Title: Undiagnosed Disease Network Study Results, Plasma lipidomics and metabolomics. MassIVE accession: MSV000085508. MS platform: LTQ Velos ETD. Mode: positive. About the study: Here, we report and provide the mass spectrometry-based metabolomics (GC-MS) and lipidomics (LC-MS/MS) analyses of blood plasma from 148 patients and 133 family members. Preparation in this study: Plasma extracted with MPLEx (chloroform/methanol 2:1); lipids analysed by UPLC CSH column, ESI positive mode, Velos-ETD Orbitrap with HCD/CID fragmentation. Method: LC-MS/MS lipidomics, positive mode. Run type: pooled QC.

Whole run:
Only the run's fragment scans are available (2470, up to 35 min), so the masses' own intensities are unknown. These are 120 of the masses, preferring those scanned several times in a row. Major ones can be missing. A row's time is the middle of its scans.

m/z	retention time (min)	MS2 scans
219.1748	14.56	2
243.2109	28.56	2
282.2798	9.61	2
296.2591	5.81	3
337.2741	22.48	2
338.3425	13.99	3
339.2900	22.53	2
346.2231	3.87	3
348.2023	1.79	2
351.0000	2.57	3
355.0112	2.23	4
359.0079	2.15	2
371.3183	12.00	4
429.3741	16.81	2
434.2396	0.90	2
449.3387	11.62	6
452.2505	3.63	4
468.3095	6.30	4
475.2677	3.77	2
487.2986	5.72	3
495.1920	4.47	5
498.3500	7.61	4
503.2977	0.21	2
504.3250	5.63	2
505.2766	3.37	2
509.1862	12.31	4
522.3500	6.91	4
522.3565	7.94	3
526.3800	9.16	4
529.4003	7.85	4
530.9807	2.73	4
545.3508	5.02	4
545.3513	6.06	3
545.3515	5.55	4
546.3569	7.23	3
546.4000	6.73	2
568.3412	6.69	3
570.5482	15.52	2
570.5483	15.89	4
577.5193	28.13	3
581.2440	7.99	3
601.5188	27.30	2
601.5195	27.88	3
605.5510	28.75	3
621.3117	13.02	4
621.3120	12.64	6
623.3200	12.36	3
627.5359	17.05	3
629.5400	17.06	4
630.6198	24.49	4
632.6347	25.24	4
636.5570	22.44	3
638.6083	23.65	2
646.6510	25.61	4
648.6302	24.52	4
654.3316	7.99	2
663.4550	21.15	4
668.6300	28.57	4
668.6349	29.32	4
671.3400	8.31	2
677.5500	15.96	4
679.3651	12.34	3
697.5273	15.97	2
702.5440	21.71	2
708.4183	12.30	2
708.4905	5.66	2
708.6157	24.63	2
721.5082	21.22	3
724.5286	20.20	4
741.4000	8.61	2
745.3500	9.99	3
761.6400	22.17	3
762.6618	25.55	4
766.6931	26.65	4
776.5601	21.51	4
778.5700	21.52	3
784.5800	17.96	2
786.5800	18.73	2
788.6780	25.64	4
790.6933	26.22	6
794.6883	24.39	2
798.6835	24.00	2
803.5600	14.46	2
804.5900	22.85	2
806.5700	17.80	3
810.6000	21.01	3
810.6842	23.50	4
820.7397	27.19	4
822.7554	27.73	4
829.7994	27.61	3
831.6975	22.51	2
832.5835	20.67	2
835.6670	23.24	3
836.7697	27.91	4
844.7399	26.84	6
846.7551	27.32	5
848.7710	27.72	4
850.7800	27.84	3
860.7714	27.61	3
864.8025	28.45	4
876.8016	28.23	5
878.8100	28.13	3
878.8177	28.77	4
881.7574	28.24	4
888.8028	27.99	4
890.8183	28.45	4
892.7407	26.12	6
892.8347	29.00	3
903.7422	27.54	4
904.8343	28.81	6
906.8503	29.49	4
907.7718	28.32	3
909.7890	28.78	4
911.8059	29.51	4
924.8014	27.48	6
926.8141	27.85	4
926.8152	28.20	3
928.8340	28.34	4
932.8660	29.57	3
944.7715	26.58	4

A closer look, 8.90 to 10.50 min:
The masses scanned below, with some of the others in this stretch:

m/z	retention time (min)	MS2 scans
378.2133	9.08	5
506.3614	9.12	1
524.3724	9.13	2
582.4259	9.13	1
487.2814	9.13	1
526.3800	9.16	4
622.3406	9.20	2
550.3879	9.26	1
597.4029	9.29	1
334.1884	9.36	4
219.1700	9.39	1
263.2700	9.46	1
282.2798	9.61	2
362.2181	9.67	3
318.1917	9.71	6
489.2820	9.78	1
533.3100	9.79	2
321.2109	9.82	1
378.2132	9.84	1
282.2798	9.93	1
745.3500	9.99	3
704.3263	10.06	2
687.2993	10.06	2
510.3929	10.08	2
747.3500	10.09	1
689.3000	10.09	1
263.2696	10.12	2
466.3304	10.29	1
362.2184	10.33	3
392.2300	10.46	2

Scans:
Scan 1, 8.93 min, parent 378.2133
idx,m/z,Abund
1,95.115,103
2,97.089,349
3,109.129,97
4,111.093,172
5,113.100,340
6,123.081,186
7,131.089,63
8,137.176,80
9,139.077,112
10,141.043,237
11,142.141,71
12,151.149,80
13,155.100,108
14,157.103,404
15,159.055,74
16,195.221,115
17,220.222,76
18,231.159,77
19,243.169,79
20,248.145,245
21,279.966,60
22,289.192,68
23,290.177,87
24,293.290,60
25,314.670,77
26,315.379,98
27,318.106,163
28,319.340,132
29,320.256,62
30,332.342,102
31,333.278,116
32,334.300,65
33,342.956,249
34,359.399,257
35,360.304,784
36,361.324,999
By mass alone: 151.149 C11H19+, 123.081 C8H11O+, 111.093 C6H11N2+.

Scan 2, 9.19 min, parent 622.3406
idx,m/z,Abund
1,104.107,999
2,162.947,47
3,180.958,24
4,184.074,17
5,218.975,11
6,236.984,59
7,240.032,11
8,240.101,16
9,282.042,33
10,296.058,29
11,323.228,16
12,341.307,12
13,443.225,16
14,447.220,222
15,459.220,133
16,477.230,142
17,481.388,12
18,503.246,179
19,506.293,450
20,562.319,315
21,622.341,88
Mass differences fit C2H4O2 to 562.319. By mass alone: 104.107 C5H14NO+.

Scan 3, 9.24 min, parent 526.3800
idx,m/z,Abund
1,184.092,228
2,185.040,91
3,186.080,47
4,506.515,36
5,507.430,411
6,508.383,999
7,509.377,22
Best ion formula, uncertain: C26H55NO7P+. What was isolated is the M+2 isotope of that ion.

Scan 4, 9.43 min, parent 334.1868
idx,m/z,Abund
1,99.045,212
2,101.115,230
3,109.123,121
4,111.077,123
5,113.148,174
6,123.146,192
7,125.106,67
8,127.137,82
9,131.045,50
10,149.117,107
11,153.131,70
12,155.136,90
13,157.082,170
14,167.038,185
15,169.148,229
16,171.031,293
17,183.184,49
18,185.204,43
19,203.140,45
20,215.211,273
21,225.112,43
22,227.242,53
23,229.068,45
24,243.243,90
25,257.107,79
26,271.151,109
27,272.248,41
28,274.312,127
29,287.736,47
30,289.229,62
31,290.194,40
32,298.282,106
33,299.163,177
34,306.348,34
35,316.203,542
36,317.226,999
By mass alone: 149.117 C7H17O3+, 99.045 C5H7O2+.

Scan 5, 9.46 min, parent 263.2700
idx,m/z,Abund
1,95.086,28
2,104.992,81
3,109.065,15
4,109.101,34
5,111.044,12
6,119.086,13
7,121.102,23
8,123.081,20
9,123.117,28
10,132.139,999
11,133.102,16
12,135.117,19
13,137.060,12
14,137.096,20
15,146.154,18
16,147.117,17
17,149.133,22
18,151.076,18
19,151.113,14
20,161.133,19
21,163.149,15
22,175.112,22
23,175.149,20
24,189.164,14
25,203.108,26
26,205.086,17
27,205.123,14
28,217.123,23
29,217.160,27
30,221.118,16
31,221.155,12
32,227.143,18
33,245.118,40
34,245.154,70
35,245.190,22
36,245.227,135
Best ion formula, uncertain: C14H35N2O2+. Estimated probability 0.74.
Peaks:
132.139: C7H18NO+

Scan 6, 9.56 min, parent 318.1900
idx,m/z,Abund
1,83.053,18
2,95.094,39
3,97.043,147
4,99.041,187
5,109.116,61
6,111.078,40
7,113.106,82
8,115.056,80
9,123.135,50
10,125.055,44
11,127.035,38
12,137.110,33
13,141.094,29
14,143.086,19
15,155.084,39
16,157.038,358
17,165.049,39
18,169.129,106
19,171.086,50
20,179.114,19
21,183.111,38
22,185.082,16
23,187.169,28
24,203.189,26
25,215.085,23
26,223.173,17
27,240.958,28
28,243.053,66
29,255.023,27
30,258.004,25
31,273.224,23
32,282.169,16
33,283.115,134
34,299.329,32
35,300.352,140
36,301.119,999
Composition C15H28NO6+; not identified further. A better scan would help confirm this. Some main peaks are unassigned, so the spectrum may be mixed.

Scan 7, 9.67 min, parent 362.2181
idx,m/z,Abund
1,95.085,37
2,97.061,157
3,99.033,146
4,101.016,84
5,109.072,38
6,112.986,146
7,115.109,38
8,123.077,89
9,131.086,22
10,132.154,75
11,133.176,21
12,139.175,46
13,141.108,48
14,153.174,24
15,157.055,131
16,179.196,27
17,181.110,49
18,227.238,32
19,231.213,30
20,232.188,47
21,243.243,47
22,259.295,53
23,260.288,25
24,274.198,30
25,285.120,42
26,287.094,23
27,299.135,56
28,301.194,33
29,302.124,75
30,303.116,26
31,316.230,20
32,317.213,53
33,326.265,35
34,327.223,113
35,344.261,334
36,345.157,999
Composition C17H32NO7+; not identified further. A better scan would help confirm this.

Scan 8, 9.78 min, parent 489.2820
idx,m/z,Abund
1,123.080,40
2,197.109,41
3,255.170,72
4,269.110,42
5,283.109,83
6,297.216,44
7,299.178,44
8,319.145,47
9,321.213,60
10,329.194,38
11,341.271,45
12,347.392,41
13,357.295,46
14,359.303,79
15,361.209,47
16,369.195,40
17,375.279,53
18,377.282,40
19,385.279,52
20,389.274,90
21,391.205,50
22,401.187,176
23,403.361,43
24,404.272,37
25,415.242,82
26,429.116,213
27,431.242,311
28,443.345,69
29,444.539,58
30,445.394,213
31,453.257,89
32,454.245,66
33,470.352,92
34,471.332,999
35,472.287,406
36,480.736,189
Best ion formula, uncertain: C26H42NaO7+. A better scan would help confirm this.

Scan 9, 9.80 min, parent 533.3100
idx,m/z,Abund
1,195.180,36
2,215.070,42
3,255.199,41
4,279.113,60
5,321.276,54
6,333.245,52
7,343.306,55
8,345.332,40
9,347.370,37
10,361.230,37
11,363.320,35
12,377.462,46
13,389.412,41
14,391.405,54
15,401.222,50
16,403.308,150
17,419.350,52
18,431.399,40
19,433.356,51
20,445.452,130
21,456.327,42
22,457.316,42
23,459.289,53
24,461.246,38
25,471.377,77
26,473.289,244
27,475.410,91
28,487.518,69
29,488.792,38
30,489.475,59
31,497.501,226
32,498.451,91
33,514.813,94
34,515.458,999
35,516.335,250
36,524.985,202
Best ion formula, uncertain: C30H45O8+. A better scan would help confirm this.

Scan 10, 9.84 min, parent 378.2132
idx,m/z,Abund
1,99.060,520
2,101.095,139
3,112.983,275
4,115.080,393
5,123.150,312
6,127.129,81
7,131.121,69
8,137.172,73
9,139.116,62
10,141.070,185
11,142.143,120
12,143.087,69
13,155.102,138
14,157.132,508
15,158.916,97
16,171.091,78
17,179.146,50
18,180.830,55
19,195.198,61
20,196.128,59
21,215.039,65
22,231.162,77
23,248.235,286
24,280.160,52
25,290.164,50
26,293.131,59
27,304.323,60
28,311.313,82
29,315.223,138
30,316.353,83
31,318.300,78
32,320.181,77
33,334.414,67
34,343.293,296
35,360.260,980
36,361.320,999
Best ion formula, uncertain: C17H32NO8+. A better scan would help confirm this. Some main peaks are unassigned, so the spectrum may be mixed.

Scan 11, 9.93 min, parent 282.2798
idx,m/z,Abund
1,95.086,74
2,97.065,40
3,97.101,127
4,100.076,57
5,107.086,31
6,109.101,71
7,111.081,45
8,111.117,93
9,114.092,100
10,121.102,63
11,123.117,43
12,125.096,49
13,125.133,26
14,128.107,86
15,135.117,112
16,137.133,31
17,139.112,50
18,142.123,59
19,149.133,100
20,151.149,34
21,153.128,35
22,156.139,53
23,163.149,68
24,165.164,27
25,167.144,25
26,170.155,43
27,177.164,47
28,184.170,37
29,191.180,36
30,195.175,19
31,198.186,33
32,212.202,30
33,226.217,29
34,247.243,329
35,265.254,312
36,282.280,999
A weak lead: FA 18:1 amide, C18H35NO, [M+H]+. Estimated probability 0.50.
Peaks:
282.280: C18H36NO+ precursor
265.254: C18H33O+ (NH3 lost)
247.243: C18H31+ (H2O + NH3 lost)
226.217: C14H28NO+ (C4H8 lost)
212.202: C13H26NO+ (C5H10 lost)
198.186: C12H24NO+ (C6H12 lost)
195.175: C13H23O+ (C5H13N lost)
184.170: C11H22NO+ (C7H14 lost)
170.155: C10H20NO+
167.144: C11H19O+
165.164: C12H21+
156.139: C9H18NO+
153.128: C10H17O+
151.149: C11H19+
149.133: C11H17+
142.123: C8H16NO+
139.112: C9H15O+
137.133: C10H17+
135.117: C10H15+
128.107: C7H14NO+
125.133: C9H17+
125.096: C8H13O+
123.117: C9H15+
121.102: C9H13+
114.092: C6H12NO+
111.117: C8H15+
111.081: C7H11O+
109.101: C8H13+
107.086: C8H11+
100.076: C5H10NO+
97.101: C7H13+
97.065: C6H9O+
95.086: C7H11+

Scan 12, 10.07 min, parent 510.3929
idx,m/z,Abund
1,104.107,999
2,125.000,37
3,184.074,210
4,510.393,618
Likely the lipid LPC O-18:0 (C26H56NO6P, [M+H]+). Estimated probability 0.75.
Peaks:
510.393: C26H57NO6P+ precursor
184.074: C5H15NO4P+
104.107: C5H14NO+

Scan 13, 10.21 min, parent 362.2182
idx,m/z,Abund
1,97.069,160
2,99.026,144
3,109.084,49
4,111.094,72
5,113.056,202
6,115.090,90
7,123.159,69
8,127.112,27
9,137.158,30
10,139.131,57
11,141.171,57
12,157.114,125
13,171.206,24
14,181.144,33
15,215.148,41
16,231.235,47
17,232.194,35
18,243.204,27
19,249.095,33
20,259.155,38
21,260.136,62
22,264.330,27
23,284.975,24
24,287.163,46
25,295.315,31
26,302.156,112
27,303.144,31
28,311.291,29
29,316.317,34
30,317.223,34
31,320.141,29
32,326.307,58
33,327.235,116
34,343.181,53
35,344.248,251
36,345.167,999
Composition C17H32NO7+; not identified further. A better scan would help confirm this.

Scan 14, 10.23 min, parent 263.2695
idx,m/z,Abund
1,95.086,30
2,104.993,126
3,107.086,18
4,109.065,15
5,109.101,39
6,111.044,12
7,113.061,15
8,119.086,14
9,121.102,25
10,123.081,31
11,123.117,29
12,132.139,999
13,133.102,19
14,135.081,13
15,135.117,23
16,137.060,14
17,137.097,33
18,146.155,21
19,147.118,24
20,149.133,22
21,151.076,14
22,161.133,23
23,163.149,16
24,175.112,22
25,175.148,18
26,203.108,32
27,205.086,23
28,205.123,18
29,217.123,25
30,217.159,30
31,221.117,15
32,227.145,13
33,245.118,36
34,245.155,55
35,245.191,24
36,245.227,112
Best ion formula, uncertain: C14H35N2O2+. Estimated probability 0.74.
Peaks:
132.139: C7H18NO+

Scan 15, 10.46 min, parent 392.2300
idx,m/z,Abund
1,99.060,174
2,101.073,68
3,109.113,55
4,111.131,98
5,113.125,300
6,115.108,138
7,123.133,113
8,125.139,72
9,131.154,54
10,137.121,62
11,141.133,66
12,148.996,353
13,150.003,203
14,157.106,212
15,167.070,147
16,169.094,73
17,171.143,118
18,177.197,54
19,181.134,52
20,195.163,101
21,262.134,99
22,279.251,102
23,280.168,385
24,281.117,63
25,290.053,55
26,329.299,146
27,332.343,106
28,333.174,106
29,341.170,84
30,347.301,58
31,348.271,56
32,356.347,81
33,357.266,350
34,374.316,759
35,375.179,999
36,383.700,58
Best ion formula, uncertain: C18H34NO8+. A better scan would help confirm this.

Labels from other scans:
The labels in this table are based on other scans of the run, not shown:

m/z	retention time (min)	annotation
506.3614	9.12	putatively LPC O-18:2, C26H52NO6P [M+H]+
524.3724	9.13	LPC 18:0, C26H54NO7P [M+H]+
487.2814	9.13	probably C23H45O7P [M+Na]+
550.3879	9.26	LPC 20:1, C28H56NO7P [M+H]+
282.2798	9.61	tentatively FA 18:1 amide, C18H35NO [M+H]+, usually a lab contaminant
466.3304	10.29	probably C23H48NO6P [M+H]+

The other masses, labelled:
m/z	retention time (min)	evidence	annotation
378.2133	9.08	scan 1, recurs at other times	unknown (perhaps background, or a peak's tail)
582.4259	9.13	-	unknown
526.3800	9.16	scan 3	perhaps an isotope peak of C26H55NO7P+
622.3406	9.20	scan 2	unknown
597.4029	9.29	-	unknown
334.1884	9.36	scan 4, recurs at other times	unknown (perhaps background, or a peak's tail)
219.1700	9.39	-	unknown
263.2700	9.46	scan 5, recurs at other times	tentatively C14H35N2O2+ (perhaps background, or a peak's tail)
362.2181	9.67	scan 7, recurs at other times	probably C17H32NO7+ (perhaps background, or a peak's tail)
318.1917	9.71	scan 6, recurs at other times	probably C15H28NO6+ (the spectrum may be mixed) (perhaps background, or a peak's tail)
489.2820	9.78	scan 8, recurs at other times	tentatively C26H42NaO7+ (perhaps background, or a peak's tail)
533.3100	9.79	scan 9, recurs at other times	tentatively C30H45O8+ (perhaps background, or a peak's tail)
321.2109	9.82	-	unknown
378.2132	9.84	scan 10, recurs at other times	tentatively C17H32NO8+ (the spectrum may be mixed) (perhaps background, or a peak's tail)
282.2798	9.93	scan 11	tentatively FA 18:1 amide, C18H35NO [M+H]+, usually a lab contaminant
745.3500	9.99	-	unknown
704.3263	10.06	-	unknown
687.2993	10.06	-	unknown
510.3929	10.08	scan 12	likely LPC O-18:0, C26H56NO6P [M+H]+
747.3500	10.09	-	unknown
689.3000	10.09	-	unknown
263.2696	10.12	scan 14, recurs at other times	tentatively C14H35N2O2+ (perhaps background, or a peak's tail)
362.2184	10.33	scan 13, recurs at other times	probably C17H32NO7+ (perhaps background, or a peak's tail)
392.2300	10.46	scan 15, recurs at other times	tentatively C18H34NO8+ (perhaps background, or a peak's tail)